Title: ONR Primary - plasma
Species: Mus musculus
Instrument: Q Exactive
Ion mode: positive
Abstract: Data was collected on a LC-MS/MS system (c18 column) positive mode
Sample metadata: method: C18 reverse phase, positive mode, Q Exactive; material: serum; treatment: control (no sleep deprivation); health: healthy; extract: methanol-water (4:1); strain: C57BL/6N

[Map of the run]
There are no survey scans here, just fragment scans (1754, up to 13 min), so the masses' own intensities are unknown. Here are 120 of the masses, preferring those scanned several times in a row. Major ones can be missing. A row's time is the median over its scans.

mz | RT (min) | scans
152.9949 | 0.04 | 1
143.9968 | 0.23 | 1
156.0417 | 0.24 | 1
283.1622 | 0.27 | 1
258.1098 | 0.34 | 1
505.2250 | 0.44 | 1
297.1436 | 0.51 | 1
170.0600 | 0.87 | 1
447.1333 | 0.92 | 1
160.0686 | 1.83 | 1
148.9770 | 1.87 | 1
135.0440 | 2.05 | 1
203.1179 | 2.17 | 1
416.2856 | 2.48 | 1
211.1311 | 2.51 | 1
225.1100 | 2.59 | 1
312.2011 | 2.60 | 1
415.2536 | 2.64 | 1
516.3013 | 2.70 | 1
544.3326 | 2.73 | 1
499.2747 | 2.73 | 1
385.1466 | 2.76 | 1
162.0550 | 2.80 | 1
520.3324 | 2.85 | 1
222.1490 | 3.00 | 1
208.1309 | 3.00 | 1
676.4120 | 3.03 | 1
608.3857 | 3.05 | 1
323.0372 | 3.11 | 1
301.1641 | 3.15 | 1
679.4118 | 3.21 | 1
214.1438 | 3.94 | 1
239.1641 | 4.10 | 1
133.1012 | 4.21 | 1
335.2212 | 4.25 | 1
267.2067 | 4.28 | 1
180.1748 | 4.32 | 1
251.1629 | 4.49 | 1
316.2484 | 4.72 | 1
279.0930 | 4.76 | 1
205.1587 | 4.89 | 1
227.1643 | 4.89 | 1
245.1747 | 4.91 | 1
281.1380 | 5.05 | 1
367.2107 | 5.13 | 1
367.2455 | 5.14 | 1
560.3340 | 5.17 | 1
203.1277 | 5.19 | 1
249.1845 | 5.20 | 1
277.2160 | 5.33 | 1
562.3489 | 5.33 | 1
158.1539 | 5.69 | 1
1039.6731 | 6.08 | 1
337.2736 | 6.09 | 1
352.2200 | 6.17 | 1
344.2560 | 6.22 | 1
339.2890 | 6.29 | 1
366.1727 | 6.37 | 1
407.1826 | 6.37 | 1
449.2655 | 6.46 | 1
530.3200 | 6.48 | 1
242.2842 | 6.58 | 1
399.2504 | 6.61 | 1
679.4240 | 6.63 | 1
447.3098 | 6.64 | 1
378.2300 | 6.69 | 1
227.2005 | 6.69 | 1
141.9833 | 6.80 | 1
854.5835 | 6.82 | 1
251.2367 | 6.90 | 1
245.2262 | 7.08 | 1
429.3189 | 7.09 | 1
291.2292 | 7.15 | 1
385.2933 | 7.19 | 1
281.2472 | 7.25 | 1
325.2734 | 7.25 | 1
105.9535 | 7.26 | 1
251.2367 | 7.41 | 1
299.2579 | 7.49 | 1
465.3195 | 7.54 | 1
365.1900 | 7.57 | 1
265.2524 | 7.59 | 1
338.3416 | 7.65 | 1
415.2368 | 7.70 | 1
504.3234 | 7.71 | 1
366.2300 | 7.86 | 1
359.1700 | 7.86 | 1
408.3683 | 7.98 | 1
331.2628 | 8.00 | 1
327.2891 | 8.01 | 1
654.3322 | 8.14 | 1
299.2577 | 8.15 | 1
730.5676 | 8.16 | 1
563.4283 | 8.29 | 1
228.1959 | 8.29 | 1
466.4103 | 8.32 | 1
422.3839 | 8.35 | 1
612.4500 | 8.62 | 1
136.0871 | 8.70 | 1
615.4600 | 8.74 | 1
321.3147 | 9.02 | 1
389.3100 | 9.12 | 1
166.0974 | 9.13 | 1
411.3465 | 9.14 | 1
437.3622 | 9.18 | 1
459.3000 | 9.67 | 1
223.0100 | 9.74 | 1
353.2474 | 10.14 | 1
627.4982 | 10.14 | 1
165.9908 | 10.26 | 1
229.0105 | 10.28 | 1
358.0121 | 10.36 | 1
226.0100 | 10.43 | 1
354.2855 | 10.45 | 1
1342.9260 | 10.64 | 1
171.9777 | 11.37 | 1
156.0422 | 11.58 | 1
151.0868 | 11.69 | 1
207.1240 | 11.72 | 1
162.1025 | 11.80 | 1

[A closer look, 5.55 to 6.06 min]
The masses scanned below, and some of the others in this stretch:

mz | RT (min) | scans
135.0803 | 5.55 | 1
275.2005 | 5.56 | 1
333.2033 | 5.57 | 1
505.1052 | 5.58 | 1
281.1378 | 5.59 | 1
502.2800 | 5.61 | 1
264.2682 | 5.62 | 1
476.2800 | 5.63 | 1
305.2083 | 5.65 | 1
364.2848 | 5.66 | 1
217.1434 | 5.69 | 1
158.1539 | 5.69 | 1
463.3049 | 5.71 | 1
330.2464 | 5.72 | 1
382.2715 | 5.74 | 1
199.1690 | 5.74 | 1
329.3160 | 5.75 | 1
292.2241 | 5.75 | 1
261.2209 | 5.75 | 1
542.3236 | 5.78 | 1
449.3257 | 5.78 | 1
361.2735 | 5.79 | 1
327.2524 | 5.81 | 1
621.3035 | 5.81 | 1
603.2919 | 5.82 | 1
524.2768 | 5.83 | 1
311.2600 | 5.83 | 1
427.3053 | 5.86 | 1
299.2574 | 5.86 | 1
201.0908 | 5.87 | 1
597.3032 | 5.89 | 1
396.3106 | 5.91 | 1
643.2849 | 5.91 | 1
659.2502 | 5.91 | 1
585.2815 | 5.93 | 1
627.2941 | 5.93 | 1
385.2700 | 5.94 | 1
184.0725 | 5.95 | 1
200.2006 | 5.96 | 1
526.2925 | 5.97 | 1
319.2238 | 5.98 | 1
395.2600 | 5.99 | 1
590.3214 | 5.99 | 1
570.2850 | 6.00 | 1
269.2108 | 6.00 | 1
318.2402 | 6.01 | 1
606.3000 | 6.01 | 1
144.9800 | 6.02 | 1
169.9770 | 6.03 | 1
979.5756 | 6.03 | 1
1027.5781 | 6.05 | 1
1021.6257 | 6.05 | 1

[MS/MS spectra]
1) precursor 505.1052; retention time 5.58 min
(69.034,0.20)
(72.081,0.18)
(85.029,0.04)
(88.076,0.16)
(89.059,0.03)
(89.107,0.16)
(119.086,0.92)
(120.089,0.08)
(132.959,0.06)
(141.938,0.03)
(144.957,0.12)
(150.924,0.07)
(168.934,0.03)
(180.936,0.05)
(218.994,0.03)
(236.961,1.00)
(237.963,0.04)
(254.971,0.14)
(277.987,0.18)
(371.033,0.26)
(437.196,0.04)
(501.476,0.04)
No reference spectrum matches. Formula: undetermined. Low-mass fragments fit 119.086 C9H11+, 89.107 C4H13N2+, 88.076 C4H10NO+, 72.081 C4H10N+, 69.034 C4H5O+.

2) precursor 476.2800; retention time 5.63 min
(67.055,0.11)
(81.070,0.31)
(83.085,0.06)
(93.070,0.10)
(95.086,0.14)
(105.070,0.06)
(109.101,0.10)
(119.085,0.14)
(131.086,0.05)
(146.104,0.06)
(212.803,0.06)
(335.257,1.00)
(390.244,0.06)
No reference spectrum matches. Tentative formulas, best first: C30H38NO4+ 0.76. The first would be C30H37NO4 as [M+H]+. Under C30H38NO4+: peaks explained: 390.244 C26H32NO2+, 131.086 C10H11+, 119.085 C9H11+, 109.101 C8H13+, 105.070 C8H9+, 95.086 C7H11+, 93.070 C7H9+, 83.085 C6H11+, 81.070 C6H9+, 67.055 C5H7+.

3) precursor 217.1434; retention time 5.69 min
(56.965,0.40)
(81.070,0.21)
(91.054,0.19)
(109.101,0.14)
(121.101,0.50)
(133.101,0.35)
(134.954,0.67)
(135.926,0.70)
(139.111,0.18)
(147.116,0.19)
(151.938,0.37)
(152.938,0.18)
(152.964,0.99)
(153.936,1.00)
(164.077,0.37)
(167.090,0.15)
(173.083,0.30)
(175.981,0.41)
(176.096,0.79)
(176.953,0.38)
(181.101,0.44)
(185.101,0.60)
Ion formula C11H21O4+; adduct and structure open. A better scan would help confirm this. Some main peaks are unassigned, so the spectrum may be mixed.

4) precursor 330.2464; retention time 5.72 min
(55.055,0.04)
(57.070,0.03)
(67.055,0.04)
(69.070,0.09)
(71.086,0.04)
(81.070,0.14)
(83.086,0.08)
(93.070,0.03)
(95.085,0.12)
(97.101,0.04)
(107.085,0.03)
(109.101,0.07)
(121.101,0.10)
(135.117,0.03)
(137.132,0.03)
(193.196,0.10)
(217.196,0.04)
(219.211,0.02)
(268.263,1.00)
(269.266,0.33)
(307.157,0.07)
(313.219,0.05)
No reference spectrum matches. Formula: undetermined. Low-mass fragments fit 121.101 C9H13+, 109.101 C8H13+, 95.085 C7H11+, 83.086 C6H11+, 81.070 C6H9+, 69.070 C5H9+.

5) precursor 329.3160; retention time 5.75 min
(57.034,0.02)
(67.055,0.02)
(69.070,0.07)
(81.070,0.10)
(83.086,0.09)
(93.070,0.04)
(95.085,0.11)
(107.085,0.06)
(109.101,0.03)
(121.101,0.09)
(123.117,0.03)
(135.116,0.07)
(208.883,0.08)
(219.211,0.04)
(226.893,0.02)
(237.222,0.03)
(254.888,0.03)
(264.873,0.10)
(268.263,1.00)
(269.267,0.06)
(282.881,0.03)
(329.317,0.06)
[M+H]+ of C19H40N2O2; a weak lead is N,N-dimethyl-3-(tetradecanoylamino)propan-1-amine oxide, CCCCCCCCCCCCCC(=O)NCCC[N+](C)(C)[O-] or something close to it. Confidence 0.66.
Annotated peaks:
- 69.070 C5H9+
- 81.070 C6H9+
- 83.086 C6H11+
- 93.070 C7H9+
- 95.085 C7H11+
- 107.085 C8H11+
- 121.101 C9H13+
- 135.116 C10H15+
- 219.211 C16H27+
- 268.263 C17H34NO+
- 329.317 C19H41N2O2+ precursor

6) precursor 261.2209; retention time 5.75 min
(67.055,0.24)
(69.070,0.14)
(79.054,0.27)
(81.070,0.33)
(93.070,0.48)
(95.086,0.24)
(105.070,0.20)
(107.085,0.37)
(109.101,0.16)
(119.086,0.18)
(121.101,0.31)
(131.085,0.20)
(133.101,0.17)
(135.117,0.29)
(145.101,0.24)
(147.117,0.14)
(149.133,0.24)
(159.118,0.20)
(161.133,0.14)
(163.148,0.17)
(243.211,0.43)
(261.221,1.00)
Tentatively the lipid FA 18:3 (C18H30O2, [M+H-H2O]+). Confidence 0.53.
Annotated peaks:
- 67.055 C5H7+
- 69.070 C5H9+
- 79.054 C6H7+
- 81.070 C6H9+
- 93.070 C7H9+
- 95.086 C7H11+
- 105.070 C8H9+
- 107.085 C8H11+
- 109.101 C8H13+
- 119.086 C9H11+
- 121.101 C9H13+
- 131.085 C10H11+
- 133.101 C10H13+
- 135.117 C10H15+
- 145.101 C11H13+
- 147.117 C11H15+
- 149.133 C11H17+
- 159.118 C12H15+
- 161.133 C12H17+
- 163.148 C12H19+
- 243.211 C18H27+
- 261.221 C18H29O+ precursor

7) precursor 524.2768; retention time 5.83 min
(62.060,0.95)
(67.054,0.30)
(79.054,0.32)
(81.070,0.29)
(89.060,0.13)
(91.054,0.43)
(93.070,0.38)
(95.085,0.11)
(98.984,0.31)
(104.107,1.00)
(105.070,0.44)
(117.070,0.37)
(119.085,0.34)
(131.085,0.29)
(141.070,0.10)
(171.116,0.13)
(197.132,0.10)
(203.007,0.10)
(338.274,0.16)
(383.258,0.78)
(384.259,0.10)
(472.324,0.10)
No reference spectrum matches. Tentative formulas, best first: C27H43NO7P+ 0.77. The first would be C27H42NO7P as [M+H]+. Under C27H43NO7P+: fragments: 383.258 C25H35O3+, 197.132 C15H17+, 171.116 C13H15+, 141.070 C11H9+, 131.085 C10H11+, 119.085 C9H11+, 117.070 C9H9+, 105.070 C8H9+, 104.107 C5H14NO+, 98.984 H4O4P+, 95.085 C7H11+, 93.070 C7H9+, 91.054 C7H7+, 81.070 C6H9+, 79.054 C6H7+, 67.054 C5H7+, 62.060 C2H8NO+. Neutral losses: C2H8NO4P to 383.258.

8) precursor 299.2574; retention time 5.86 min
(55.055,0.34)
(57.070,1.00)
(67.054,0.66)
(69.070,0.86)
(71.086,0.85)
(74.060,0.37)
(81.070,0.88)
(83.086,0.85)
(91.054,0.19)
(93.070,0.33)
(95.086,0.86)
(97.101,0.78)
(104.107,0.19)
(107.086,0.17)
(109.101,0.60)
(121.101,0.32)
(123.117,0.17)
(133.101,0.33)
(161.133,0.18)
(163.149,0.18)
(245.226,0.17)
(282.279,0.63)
Ion C18H35O3+, likely [M+H]+ of C18H34O3; structure open. Confidence 0.82.
Annotated peaks:
- 55.055 C4H7+
- 57.070 C4H9+
- 67.054 C5H7+
- 69.070 C5H9+
- 71.086 C5H11+
- 81.070 C6H9+
- 83.086 C6H11+
- 91.054 C7H7+
- 93.070 C7H9+
- 95.086 C7H11+
- 97.101 C7H13+
- 107.086 C8H11+
- 109.101 C8H13+
- 121.101 C9H13+
- 123.117 C9H15+
- 133.101 C10H13+
- 161.133 C12H17+
- 163.149 C12H19+
- 245.226 C18H29+
Ranked candidates for C18H34O3 [M+H]+:
- 9-Oxooctadecanoic acid, CCCCCCCCCC(=O)CCCCCCCC(=O)O (0.46)
- 10-Oxooctadecanoic acid, CCCCCCCCC(=O)CCCCCCCCC(=O)O (0.05)
- FA 18:1+1O, CCCCCCCCC1OC1CCCCCCCC(=O)O (0.04)
- none of these (0.45)

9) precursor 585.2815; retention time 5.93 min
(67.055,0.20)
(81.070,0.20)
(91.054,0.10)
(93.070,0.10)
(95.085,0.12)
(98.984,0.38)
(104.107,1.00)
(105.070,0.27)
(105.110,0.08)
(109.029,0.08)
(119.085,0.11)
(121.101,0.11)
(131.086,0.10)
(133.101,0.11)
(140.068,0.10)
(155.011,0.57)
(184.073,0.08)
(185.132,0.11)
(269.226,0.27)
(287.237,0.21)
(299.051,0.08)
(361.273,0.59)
Ion formula probably C29H46O10P+. Confidence 0.72.
Annotated peaks:
- 67.055 C5H7+
- 81.070 C6H9+
- 91.054 C7H7+
- 93.070 C7H9+
- 95.085 C7H11+
- 98.984 H4O4P+
- 105.070 C8H9+
- 109.029 C6H5O2+
- 119.085 C9H11+
- 121.101 C9H13+
- 131.086 C10H11+
- 133.101 C10H13+
- 155.011 C3H8O5P+
- 185.132 C14H17+
- 269.226 C20H29+
- 287.237 C20H31O+
- 361.273 C23H37O3+

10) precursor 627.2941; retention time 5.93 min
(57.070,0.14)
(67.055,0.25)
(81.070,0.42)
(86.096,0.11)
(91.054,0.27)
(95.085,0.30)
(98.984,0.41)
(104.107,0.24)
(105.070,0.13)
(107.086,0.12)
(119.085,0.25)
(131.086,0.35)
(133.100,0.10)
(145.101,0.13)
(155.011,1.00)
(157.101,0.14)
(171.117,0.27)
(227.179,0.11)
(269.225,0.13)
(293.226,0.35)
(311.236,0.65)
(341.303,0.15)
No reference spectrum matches. Formula: undetermined. Low-mass fragments fit 171.117 C13H15+, 157.101 C12H13+, 145.101 C11H13+, 131.086 C10H11+, 119.085 C9H11+, 107.086 C8H11+, 105.070 C8H9+, 104.107 C5H14NO+, 95.085 C7H11+, 91.054 C7H7+, 86.096 C5H12N+, 81.070 C6H9+, 67.055 C5H7+, 57.070 C4H9+. Often a marker: 104.107 (choline), 91.054 (benzyl or tropylium); isomers are possible.

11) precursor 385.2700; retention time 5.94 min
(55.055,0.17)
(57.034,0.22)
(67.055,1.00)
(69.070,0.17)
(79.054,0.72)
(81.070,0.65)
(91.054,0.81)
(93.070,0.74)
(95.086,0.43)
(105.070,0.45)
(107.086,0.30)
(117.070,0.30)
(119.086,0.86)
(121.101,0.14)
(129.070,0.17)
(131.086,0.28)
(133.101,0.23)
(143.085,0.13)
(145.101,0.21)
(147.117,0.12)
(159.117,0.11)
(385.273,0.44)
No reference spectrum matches. Tentative formulas, best first: C23H38NaO3+ 0.29. Low-mass fragments fit 159.117 C12H15+, 147.117 C11H15+, 145.101 C11H13+, 143.085 C11H11+, 133.101 C10H13+, 131.086 C10H11+, 129.070 C10H9+, 121.101 C9H13+, 119.086 C9H11+, 117.070 C9H9+, 107.086 C8H11+, 105.070 C8H9+, 95.086 C7H11+, 93.070 C7H9+, 91.054 C7H7+, 81.070 C6H9+, 79.054 C6H7+, 69.070 C5H9+, 67.055 C5H7+, 57.034 C3H5O+, 55.055 C4H7+. Often a marker: 91.054 (benzyl or tropylium); isomers are possible.

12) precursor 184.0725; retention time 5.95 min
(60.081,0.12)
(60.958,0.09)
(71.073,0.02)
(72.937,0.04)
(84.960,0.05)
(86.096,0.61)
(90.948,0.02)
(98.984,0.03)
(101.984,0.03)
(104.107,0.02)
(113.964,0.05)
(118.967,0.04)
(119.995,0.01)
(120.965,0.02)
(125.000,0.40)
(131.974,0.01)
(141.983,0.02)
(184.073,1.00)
[M]+ of C5H15NO4P, probably Phosphocholine, C[N+](C)(C)CCOP(=O)([O-])O. Confidence 0.84.
Annotated peaks:
- 60.081 C3H10N+ protonated trimethylamine
- 86.096 C5H12N+
- 98.984 H4O4P+
- 125.000 C2H6O4P+
- 184.073 C5H15NO4P+ precursor
Ranked candidates for C5H14NO4P [M]+:
- Phosphocholine, C[N+](C)(C)CCOP(=O)([O-])O (0.84)
- none of these (0.16)

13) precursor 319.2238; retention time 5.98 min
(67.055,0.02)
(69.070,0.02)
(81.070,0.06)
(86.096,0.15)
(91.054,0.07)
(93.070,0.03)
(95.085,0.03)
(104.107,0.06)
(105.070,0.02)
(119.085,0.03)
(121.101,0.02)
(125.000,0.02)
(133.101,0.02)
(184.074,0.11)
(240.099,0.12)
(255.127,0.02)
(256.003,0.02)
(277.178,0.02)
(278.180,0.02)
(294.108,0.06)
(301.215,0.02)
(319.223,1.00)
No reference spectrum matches. Formula: undetermined. Neutral losses: C3H6 to 277.178. Low-mass fragments fit 121.101 C9H13+, 119.085 C9H11+, 105.070 C8H9+, 104.107 C5H14NO+, 95.085 C7H11+, 93.070 C7H9+, 91.054 C7H7+, 86.096 C5H12N+, 81.070 C6H9+, 69.070 C5H9+, 67.055 C5H7+. Often a marker: 104.107 (choline), 91.054 (benzyl or tropylium); isomers are possible.

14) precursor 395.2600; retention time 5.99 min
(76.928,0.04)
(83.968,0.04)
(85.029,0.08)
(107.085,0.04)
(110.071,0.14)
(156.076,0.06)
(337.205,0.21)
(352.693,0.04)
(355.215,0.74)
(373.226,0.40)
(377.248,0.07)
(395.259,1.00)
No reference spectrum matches. Formula: undetermined. Low-mass fragments fit 110.071 C5H8N3+, 107.085 C8H11+, 85.029 C4H5O2+. Often a marker: 110.071 (histidine immonium); isomers are possible.

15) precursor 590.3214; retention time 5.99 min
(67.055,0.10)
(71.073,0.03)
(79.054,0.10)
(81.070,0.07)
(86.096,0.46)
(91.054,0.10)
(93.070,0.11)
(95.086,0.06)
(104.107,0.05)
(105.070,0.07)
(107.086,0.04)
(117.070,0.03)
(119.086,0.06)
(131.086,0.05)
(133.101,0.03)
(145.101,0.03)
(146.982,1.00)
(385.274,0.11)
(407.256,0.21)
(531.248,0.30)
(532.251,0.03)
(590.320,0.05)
Tentatively the lipid LPC 22:6 (C30H50NO7P, [M+Na]+). Confidence 0.60.
Annotated peaks:
- 67.055 C5H7+
- 79.054 C6H7+
- 81.070 C6H9+
- 86.096 C5H12N+
- 91.054 C7H7+
- 93.070 C7H9+
- 95.086 C7H11+
- 104.107 C5H14NO+
- 105.070 C8H9+
- 107.086 C8H11+
- 119.086 C9H11+
- 131.086 C10H11+
- 146.982 C2H5NaO4P+
- 385.274 C25H37O3+
- 531.248 C27H41NaO7P+
- 590.320 C30H50NNaO7P+ precursor

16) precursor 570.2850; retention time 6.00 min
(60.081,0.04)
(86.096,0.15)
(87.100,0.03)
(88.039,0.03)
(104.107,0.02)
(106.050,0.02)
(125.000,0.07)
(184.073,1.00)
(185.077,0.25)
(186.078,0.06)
Tentatively the lipid LPS 22:6 (C28H44NO9P, [M+H]+). Confidence 0.70.
Annotated peaks:
- 86.096 C5H12N+
- 125.000 C2H6O4P+
- 184.073 C5H15NO4P+

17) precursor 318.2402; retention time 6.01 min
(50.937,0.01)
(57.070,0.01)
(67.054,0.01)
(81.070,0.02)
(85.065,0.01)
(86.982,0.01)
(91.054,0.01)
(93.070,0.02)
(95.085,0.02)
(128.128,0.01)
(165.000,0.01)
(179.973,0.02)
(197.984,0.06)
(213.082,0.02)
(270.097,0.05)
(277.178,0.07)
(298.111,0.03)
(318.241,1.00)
Ion formula C18H33NNaO2+; adduct and structure open. This ion alone may not settle the call.

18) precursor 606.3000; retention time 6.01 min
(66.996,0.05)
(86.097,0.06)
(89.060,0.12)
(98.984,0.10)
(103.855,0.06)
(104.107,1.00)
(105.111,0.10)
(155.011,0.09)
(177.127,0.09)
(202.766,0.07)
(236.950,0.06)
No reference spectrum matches. Formula: undetermined. Low-mass fragments fit 104.107 C5H14NO+, 89.060 C4H9O2+, 86.097 C5H12N+. Often a marker: 104.107 (choline); isomers are possible.

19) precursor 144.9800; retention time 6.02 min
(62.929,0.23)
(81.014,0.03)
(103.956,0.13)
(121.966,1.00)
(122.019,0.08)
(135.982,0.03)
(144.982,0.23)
Likely inorganic or metal-containing ion. A better scan would help confirm this. Confidence 0.78.

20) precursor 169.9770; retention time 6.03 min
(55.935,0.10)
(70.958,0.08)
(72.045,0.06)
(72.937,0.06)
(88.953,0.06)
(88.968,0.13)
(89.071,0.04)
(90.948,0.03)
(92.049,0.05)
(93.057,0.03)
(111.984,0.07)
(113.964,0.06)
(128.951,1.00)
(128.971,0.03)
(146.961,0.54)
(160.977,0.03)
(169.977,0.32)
Likely inorganic or metal-containing ion. Confidence 0.80.

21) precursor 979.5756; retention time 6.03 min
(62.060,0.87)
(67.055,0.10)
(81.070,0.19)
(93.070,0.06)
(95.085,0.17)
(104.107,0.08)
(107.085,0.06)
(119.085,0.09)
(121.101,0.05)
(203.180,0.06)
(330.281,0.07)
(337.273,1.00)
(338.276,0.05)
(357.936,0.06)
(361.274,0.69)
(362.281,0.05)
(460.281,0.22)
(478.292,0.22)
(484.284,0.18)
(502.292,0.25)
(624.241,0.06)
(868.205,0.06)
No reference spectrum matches. Formula: undetermined. Low-mass fragments fit 121.101 C9H13+, 119.085 C9H11+, 107.085 C8H11+, 104.107 C5H14NO+, 95.085 C7H11+, 93.070 C7H9+, 81.070 C6H9+, 67.055 C5H7+, 62.060 C2H8NO+.

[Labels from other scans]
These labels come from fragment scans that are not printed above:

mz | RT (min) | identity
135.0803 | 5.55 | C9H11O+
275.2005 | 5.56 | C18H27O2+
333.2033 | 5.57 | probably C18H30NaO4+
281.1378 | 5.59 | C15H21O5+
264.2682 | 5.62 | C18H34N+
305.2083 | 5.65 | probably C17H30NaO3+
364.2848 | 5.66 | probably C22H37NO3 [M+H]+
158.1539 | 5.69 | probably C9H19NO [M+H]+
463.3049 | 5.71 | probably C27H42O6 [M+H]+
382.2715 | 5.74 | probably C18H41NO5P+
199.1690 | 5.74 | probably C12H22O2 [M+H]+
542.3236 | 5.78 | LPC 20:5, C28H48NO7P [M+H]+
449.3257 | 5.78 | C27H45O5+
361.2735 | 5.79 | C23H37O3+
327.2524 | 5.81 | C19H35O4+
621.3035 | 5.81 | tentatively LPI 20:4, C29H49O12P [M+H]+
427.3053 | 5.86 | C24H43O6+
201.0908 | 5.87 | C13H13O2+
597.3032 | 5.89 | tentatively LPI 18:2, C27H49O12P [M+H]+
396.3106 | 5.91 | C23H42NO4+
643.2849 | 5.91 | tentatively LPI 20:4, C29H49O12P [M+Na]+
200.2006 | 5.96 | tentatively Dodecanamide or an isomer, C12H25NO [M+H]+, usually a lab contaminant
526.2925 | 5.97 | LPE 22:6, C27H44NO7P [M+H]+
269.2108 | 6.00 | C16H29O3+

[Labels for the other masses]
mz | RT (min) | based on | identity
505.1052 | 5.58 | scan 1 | unassigned
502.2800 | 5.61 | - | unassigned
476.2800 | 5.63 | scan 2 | unassigned
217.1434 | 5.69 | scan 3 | probably C11H21O4+ (the spectrum may be mixed)
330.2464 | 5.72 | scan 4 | unassigned
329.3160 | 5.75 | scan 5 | tentatively N,N-dimethyl-3-(tetradecanoylamino)propan-1-amine oxide or an isomer, C19H40N2O2 [M+H]+, usually a lab contaminant
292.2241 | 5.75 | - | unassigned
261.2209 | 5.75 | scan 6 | tentatively FA 18:3, C18H30O2 [M+H-H2O]+
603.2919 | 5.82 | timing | probably [M+H-H2O]+ of the molecule that gives 621.3035 (tentatively LPI 20:4)
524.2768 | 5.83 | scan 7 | unassigned
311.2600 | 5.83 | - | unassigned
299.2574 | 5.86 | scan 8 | probably C18H34O3 [M+H]+
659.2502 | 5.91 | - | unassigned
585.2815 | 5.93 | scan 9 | tentatively C29H46O10P+
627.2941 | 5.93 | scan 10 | unassigned
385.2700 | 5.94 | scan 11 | unassigned
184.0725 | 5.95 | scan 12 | likely Phosphocholine, C5H15NO4P [M]+
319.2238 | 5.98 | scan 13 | unassigned
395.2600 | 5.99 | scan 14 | unassigned
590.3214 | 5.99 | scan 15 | tentatively LPC 22:6, C30H50NO7P [M+Na]+
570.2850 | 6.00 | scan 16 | tentatively LPS 22:6, C28H44NO9P [M+H]+
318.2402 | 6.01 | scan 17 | probably C18H33NNaO2+
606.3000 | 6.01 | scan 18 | unassigned
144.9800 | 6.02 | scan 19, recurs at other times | probably an inorganic or metal-containing ion (perhaps background, or a peak's tail)
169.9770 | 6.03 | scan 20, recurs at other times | probably an inorganic or metal-containing ion (perhaps background, or a peak's tail)
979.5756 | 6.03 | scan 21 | unassigned
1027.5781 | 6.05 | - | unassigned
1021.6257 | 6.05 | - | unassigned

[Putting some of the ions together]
- At 5.81 min, 2 masses probably come from one molecule, tentatively LPI 20:4 (C29H49O12P): 621.3035 [M+H]+ and 603.2919 [M+H-H2O]+.